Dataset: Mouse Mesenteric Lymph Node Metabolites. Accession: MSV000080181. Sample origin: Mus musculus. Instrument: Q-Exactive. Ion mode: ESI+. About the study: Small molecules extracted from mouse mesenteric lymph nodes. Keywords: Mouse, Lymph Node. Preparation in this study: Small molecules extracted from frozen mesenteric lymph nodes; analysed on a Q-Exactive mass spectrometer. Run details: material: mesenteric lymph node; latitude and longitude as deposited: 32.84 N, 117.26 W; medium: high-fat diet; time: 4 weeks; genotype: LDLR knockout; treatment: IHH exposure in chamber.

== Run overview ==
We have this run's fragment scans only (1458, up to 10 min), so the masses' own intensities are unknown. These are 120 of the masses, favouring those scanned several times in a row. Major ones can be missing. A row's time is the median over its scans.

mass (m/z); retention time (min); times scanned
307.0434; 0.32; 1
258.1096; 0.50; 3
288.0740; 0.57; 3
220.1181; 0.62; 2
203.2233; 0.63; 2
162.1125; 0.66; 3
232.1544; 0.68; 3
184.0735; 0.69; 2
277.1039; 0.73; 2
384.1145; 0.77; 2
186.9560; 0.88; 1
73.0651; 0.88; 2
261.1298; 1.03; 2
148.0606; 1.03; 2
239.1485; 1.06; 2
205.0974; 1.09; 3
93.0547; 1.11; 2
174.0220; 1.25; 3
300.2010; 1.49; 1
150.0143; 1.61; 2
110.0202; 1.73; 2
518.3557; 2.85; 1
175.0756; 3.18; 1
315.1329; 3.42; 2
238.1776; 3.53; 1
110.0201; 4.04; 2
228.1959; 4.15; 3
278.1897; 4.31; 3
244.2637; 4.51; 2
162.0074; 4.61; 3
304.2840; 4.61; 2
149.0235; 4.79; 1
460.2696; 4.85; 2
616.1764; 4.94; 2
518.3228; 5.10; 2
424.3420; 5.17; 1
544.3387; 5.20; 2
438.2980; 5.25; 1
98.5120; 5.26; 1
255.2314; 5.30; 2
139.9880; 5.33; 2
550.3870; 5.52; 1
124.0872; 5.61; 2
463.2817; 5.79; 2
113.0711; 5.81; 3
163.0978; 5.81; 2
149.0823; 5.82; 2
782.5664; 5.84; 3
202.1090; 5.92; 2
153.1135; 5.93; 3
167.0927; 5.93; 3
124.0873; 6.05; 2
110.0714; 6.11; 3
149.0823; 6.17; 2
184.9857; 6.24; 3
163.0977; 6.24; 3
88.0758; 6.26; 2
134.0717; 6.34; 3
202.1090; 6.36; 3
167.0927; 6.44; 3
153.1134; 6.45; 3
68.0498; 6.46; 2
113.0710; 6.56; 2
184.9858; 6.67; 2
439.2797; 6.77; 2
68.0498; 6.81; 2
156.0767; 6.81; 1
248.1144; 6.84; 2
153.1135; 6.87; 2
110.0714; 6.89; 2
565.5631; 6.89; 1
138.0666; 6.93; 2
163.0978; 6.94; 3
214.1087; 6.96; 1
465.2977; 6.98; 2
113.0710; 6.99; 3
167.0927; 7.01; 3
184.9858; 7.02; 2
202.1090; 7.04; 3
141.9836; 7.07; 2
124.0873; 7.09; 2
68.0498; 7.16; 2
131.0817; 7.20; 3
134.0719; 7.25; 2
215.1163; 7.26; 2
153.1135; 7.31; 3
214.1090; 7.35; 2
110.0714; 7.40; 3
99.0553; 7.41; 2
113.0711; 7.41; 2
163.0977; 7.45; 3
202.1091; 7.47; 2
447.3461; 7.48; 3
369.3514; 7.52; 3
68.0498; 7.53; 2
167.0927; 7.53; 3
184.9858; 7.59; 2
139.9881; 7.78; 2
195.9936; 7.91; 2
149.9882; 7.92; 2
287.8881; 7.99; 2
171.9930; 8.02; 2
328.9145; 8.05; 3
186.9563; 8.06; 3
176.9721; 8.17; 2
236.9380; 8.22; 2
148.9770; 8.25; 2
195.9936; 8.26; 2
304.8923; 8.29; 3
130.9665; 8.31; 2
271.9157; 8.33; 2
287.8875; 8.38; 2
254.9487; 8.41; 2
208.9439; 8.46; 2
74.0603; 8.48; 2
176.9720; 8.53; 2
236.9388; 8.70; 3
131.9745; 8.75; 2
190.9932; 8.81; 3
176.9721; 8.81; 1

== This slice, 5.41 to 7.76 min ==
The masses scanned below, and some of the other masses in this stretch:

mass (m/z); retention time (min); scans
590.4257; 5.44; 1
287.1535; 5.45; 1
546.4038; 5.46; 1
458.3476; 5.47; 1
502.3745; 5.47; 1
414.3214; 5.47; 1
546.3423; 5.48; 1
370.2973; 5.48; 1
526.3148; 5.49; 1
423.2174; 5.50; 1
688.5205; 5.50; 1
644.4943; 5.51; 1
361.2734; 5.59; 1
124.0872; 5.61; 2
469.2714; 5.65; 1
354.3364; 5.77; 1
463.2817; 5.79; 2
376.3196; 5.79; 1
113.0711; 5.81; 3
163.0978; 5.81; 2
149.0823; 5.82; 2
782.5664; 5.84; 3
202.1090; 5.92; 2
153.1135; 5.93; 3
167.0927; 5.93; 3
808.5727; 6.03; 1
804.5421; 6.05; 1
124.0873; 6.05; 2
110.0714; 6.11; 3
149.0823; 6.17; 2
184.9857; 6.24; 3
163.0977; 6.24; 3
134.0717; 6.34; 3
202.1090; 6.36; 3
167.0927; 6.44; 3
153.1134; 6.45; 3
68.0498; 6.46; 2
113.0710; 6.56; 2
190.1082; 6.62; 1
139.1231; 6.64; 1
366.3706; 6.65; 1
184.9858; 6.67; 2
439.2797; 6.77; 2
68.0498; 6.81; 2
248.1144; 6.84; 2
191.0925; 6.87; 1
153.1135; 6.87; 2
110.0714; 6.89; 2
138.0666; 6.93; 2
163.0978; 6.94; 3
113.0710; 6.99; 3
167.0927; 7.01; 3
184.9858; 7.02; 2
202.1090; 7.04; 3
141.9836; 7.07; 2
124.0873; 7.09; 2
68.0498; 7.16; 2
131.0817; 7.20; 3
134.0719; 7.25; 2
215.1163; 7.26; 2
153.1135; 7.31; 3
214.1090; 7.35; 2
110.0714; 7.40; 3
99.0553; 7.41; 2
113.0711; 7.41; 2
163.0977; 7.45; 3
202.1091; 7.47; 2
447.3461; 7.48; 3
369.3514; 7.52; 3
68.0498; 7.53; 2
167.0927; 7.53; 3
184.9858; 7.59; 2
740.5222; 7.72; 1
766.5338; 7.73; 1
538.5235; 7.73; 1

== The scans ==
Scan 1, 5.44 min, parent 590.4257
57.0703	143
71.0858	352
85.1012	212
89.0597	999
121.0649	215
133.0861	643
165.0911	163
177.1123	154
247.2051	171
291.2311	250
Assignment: [M+NH4]+ of C31H56O9; a weak lead is CCCCCCCCCc1ccc(OCCOCCOCCOCCOCCOCCOCCOCCO)cc1 or something close to it. Class: Phenol ethers.
Peak assignments:
- 57.0703: C4H9+
- 71.0858: C5H11+
- 85.1012: C6H13+
- 121.0649: C8H9O+
- 165.0911: C10H13O2+
- 247.2051: C17H27O+
- 291.2311: C19H31O2+
Possible structures for C31H56O9 [M+NH4]+ (probability):
- CCCCCCCCCc1ccc(OCCOCCOCCOCCOCCOCCOCCOCCO)cc1 0.42
- CCCCCCC(C)(C)c1ccc(OCCOCCOCCOCCOCCOCCOCCOCCO)cc1 0.07
- CCC(C)CCC(CC)c1ccc(OCCOCCOCCOCCOCCOCCOCCOCCO)cc1 0.03
- none of these 0.48

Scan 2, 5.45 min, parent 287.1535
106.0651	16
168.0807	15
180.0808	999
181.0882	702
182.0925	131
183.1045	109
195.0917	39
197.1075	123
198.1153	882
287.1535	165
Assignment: Best ion formula, uncertain: C20H19N2+.
Peak assignments:
- 180.0808: C13H10N+
- 181.0882: C13H11N+•
- 183.1045: C13H13N+•
- 197.1075: C13H13N2+ (C7H6 lost)
- 198.1153: C13H14N2+•
- 287.1535: C20H19N2+ precursor

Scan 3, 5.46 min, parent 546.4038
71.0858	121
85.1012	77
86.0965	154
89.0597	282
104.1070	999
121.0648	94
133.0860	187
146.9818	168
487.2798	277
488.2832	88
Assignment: Best ion formula, uncertain: C29H56NO8+.
Peak assignments:
- 71.0858: C5H11+
- 85.1012: C6H13+
- 121.0648: C8H9O+

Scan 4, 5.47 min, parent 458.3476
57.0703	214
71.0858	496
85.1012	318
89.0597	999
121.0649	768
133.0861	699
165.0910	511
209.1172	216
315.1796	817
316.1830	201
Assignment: C25H48NO6+; most likely C25H44O6 as [M+NH4]+. No structure assigned. Class: Benzene and substituted derivatives.
Peak assignments:
- 57.0703: C4H9+
- 71.0858: C5H11+
- 85.1012: C6H13+
- 121.0649: C8H9O+
- 165.0910: C10H13O2+
- 209.1172: C12H17O3+
- 315.1796: C16H27O6+
Possible structures for C25H44O6 [M+NH4]+ (probability):
- CCCCCCC(C)(C)c1ccc(OCCOCCOCCOCCOCCO)cc1 0.28
- CCCCCCCCCc1ccc(OCCOCCOCCOCCOCCO)cc1 0.14
- none of these 0.58

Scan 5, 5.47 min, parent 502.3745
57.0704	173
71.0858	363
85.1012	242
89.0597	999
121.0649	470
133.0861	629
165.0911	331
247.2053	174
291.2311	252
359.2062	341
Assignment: C27H52NO7+; most likely C27H48O7 as [M+NH4]+. No structure assigned. Class: Benzene and substituted derivatives.
Peak assignments:
- 57.0704: C4H9+
- 71.0858: C5H11+
- 85.1012: C6H13+
- 121.0649: C8H9O+
- 165.0911: C10H13O2+
- 247.2053: C17H27O+
- 359.2062: C18H31O7+
Possible structures for C27H48O7 [M+NH4]+ (probability):
- CCCCCCC(C)(C)c1ccc(OCCOCCOCCOCCOCCOCCO)cc1 0.21
- CCCCCCCCCc1ccc(OCCOCCOCCOCCOCCOCCO)cc1 0.14
- none of these 0.65

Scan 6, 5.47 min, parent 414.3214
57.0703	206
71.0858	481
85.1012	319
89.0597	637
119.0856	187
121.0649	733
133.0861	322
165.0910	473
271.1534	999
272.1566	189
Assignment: [M+NH4]+ of C23H40O5; a weak lead is nonoxynol 4, CCCCCCCCCc1ccc(OCCOCCOCCOCCO)cc1 or something close to it.
Peak assignments:
- 57.0703: C4H9+
- 71.0858: C5H11+
- 85.1012: C6H13+
- 119.0856: C9H11+
- 121.0649: C8H9O+
- 165.0910: C10H13O2+
- 271.1534: C14H23O5+

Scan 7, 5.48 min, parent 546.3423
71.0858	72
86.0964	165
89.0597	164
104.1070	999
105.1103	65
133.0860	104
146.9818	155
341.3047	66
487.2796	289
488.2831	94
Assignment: Low-mass fragments fit 104.1070 C5H14NO+, 89.0597 C4H9O2+, 86.0964 C5H12N+, 71.0858 C5H11+. Possible markers: 104.1070 (choline), 89.0597 (polyethylene glycol unit).

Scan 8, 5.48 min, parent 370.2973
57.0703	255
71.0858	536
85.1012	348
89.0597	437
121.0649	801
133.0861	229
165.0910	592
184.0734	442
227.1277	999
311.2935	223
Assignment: Precursor ion composition C21H40NO4+; no structure assigned.
Peak assignments:
- 57.0703: C4H9+
- 71.0858: C5H11+
- 85.1012: C6H13+
- 121.0649: C8H9O+
- 165.0910: C10H13O2+
- 227.1277: C12H19O4+
- 311.2935: C20H39O2+ (CHNO2 lost)

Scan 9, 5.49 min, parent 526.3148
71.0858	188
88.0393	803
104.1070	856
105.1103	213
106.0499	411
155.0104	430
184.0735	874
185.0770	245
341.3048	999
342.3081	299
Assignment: A weak lead: LPS 18:0, C24H48NO9P, [M+H]+.
Peak assignments:
- 71.0858: C5H11+
- 88.0393: C3H6NO2+
- 104.1070: C5H14NO+
- 106.0499: C3H8NO3+
- 155.0104: C3H8O5P+
- 184.0735: C5H15NO4P+
- 341.3048: C21H41O3+

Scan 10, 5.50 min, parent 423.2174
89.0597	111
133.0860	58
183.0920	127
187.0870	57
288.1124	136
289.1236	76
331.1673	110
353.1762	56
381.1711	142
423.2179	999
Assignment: Precursor loses C3H6 to 381.1711. Low-mass fragments fit 89.0597 C4H9O2+. Possible markers: 89.0597 (polyethylene glycol unit).

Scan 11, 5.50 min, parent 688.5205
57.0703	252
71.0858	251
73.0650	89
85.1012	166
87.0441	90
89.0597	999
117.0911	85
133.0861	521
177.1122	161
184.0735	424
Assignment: Low-mass fragments fit 89.0597 C4H9O2+, 87.0441 C4H7O2+, 85.1012 C6H13+, 71.0858 C5H11+, 57.0703 C4H9+. Possible markers: 89.0597 (polyethylene glycol unit).

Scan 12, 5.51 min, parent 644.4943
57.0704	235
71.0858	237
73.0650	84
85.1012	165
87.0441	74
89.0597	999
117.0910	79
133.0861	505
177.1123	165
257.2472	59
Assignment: [M+NH4]+ of C32H66O11; a weak lead is CCCCCCCCCCCCOCCOCCOCCOCCOCCOCCOCCOCCOCCOCCO or something close to it.
Peak assignments:
- 57.0704: C4H9+
- 71.0858: C5H11+
- 73.0650: C4H9O+
- 85.1012: C6H13+
- 87.0441: C4H7O2+
- 89.0597: C4H9O2+
- 117.0910: C6H13O2+
- 133.0861: C6H13O3+
- 177.1123: C8H17O4+
- 257.2472: C16H33O2+

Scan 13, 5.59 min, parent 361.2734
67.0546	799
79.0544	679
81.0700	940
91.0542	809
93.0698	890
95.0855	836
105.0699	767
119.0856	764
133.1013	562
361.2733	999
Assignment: Composition C23H37O3+; not identified further.
Peak assignments:
- 67.0546: C5H7+
- 79.0544: C6H7+
- 81.0700: C6H9+
- 91.0542: C7H7+
- 93.0698: C7H9+
- 95.0855: C7H11+
- 105.0699: C8H9+
- 119.0856: C9H11+
- 133.1013: C10H13+
- 361.2733: C23H37O3+ precursor

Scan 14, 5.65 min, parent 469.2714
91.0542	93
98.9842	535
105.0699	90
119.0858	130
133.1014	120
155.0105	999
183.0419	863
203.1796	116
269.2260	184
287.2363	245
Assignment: Composition C25H42O6P+; not identified further. This ion alone may not settle the call.
Peak assignments:
- 91.0542: C7H7+
- 98.9842: H4O4P+
- 105.0699: C8H9+
- 119.0858: C9H11+
- 133.1014: C10H13+
- 155.0105: C3H8O5P+
- 183.0419: C5H12O5P+
- 203.1796: C15H23+
- 269.2260: C20H29+
- 287.2363: C20H31O+

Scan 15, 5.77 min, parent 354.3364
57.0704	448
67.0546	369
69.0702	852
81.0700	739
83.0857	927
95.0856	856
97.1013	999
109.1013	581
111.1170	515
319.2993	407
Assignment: Composition C22H44NO2+; not identified further.
Peak assignments:
- 57.0704: C4H9+
- 67.0546: C5H7+
- 69.0702: C5H9+
- 81.0700: C6H9+
- 83.0857: C6H11+
- 95.0856: C7H11+
- 97.1013: C7H13+
- 109.1013: C8H13+
- 111.1170: C8H15+
- 319.2993: C22H39O+ (H2O + NH3 lost)

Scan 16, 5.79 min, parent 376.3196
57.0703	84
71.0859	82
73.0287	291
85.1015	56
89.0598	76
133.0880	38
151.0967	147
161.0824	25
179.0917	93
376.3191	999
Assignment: Composition C22H43NNaO2+; not identified further. This ion alone may not settle the call.
Peak assignments:
- 57.0703: C4H9+
- 71.0859: C5H11+
- 73.0287: C3H5O2+
- 85.1015: C6H13+
- 376.3191: C22H43NNaO2+ precursor

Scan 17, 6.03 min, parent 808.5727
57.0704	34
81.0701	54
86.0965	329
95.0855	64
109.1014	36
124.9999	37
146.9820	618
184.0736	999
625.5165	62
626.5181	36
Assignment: Low-mass fragments fit 95.0855 C7H11+, 86.0965 C5H12N+, 81.0701 C6H9+.

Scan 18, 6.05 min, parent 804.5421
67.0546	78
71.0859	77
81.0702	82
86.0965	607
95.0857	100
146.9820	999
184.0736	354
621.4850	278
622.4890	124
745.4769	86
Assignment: Low-mass fragments fit 95.0857 C7H11+, 86.0965 C5H12N+, 81.0702 C6H9+, 71.0859 C5H11+, 67.0546 C5H7+.

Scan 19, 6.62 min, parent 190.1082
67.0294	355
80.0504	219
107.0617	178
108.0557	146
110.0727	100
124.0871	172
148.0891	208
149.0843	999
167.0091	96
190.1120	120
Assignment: Composition C9H12N5+; not identified further. A better scan would help confirm this.

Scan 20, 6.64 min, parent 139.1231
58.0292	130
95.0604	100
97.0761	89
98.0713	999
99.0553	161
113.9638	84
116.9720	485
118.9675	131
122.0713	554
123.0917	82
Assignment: Best ion formula, uncertain: C8H15N2+. This spectrum alone may not be enough to confirm it. Much of the strong signal is not assigned to this ion.

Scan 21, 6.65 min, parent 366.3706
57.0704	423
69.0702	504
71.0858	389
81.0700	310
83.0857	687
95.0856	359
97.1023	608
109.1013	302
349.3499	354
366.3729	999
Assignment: C24H48NO+; most likely C24H47NO as [M+H]+. No structure assigned.
Peak assignments:
- 57.0704: C4H9+
- 69.0702: C5H9+
- 71.0858: C5H11+
- 81.0700: C6H9+
- 83.0857: C6H11+
- 95.0856: C7H11+
- 97.1023: C7H13+
- 109.1013: C8H13+
- 366.3729: C24H48NO+ precursor

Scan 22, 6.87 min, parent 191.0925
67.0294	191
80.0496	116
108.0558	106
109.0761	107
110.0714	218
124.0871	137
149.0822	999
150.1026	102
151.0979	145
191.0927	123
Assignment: C9H11N4O+; most likely C9H10N4O as [M+H]+. No structure assigned.
Peak assignments:
- 67.0294: C3H3N2+
- 80.0496: C5H6N+
- 108.0558: C5H6N3+ (C4H5NO lost)
- 109.0761: C6H9N2+ (C3H2N2O lost)
- 110.0714: C5H8N3+ (C4H3NO lost)
- 124.0871: C6H10N3+ (C3HNO lost)
- 149.0822: C7H9N4+ (C2H2O lost)
- 191.0927: C9H11N4O+ precursor

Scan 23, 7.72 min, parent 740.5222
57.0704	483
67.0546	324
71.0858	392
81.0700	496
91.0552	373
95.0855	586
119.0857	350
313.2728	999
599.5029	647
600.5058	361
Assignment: [M+H]+ of PE 36:4, C41H74NO8P (rule-based lipid annotation).
Peak assignments:
- 57.0704: C4H9+
- 67.0546: C5H7+
- 71.0858: C5H11+
- 81.0700: C6H9+
- 91.0552: C7H7+
- 95.0855: C7H11+
- 119.0857: C9H11+
- 313.2728: C19H37O3+
- 599.5029: C39H67O4+

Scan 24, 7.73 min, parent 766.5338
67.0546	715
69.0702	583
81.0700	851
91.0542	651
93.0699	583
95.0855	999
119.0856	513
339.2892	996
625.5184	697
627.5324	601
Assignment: Composition C43H77NO8P+; not identified further. Class: Glycerophospholipids.
Peak assignments:
- 67.0546: C5H7+
- 69.0702: C5H9+
- 81.0700: C6H9+
- 91.0542: C7H7+
- 93.0699: C7H9+
- 95.0855: C7H11+
- 119.0856: C9H11+
- 339.2892: C21H39O3+
- 625.5184: C41H69O4+
- 627.5324: C41H71O4+

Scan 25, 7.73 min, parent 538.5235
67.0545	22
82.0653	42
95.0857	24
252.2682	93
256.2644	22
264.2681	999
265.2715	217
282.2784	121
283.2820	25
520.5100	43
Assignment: Cer 18:1;O2/16:0, C34H67NO3, [M+H]+ (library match).
Peak assignments:
- 82.0653: C5H8N+
- 252.2682: C17H34N+
- 256.2644: C16H34NO+
- 264.2681: C18H34N+
- 282.2784: C18H36NO+
- 520.5100: C34H66NO2+ (H2O lost)

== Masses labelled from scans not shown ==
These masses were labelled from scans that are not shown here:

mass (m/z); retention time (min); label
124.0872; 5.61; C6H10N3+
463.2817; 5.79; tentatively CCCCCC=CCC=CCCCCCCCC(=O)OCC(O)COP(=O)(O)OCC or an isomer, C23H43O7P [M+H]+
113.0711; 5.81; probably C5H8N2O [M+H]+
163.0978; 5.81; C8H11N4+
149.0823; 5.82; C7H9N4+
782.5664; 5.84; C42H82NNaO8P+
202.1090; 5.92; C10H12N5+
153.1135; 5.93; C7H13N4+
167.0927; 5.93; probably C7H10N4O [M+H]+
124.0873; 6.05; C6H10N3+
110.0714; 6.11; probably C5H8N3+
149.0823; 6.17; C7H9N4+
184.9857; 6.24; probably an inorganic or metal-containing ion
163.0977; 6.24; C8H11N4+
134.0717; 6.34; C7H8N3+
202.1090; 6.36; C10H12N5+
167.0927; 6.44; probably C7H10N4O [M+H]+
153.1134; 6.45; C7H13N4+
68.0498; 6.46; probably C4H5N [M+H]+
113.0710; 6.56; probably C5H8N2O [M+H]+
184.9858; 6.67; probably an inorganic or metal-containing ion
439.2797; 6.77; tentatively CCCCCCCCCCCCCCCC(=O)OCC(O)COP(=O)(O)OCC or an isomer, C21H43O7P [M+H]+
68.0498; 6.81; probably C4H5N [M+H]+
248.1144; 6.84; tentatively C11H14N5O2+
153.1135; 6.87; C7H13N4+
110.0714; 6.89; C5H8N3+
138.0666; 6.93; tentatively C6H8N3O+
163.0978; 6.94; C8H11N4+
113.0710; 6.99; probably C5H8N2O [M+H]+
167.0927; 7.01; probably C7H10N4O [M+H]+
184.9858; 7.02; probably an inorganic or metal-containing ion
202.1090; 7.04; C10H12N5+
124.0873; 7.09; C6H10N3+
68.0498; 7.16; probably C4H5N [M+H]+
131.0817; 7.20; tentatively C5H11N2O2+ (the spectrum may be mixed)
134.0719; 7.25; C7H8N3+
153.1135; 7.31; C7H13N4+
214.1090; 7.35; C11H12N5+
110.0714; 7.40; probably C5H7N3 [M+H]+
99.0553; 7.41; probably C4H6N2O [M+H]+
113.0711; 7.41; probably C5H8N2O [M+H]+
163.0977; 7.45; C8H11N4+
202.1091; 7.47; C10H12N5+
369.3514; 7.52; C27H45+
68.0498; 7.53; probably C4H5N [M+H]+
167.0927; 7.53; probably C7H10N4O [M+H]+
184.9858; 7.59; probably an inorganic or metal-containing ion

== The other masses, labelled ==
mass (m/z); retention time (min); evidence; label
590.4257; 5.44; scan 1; tentatively CCCCCCCCCc1ccc(OCCOCCOCCOCCOCCOCCOCCOCCO)cc1 or an isomer, C31H56O9 [M+NH4]+, usually a lab contaminant
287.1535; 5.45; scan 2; tentatively C20H19N2+
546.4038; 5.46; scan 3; tentatively C29H56NO8+, in a PEG-type series, so probably a contaminant
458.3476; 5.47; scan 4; probably C25H44O6 [M+NH4]+, in a PEG-type series, so probably a contaminant
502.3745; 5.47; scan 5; probably C27H48O7 [M+NH4]+, in a PEG-type series, so probably a contaminant
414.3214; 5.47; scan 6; tentatively nonoxynol 4 or an isomer, C23H40O5 [M+NH4]+, usually a lab contaminant
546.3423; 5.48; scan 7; no label
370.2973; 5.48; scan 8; C21H40NO4+, in a PEG-type series, so probably a contaminant
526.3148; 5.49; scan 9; tentatively LPS 18:0, C24H48NO9P [M+H]+
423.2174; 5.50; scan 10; no label
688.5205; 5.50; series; probably an ethoxylated polymer, in a series with steps of C2H4O
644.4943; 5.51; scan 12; tentatively CCCCCCCCCCCCOCCOCCOCCOCCOCCOCCOCCOCCOCCOCCO or an isomer, C32H66O11 [M+NH4]+, usually a lab contaminant
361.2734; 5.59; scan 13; C23H37O3+
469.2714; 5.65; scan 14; probably C25H42O6P+
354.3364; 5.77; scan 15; C22H44NO2+
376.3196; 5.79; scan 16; probably C22H43NNaO2+
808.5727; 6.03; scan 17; no label
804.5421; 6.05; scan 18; no label
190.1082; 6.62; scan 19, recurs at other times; probably C9H12N5+ (perhaps background, or a peak's tail)
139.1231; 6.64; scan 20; tentatively C8H15N2+ (the spectrum may be mixed)
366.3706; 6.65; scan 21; probably C24H47NO [M+H]+
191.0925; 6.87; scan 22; probably C9H10N4O [M+H]+
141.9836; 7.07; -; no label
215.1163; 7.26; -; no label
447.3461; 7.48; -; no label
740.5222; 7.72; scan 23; PE 36:4, C41H74NO8P [M+H]+
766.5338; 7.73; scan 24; C43H77NO8P+
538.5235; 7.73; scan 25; putatively Cer 18:1;O2/16:0, C34H67NO3 [M+H]+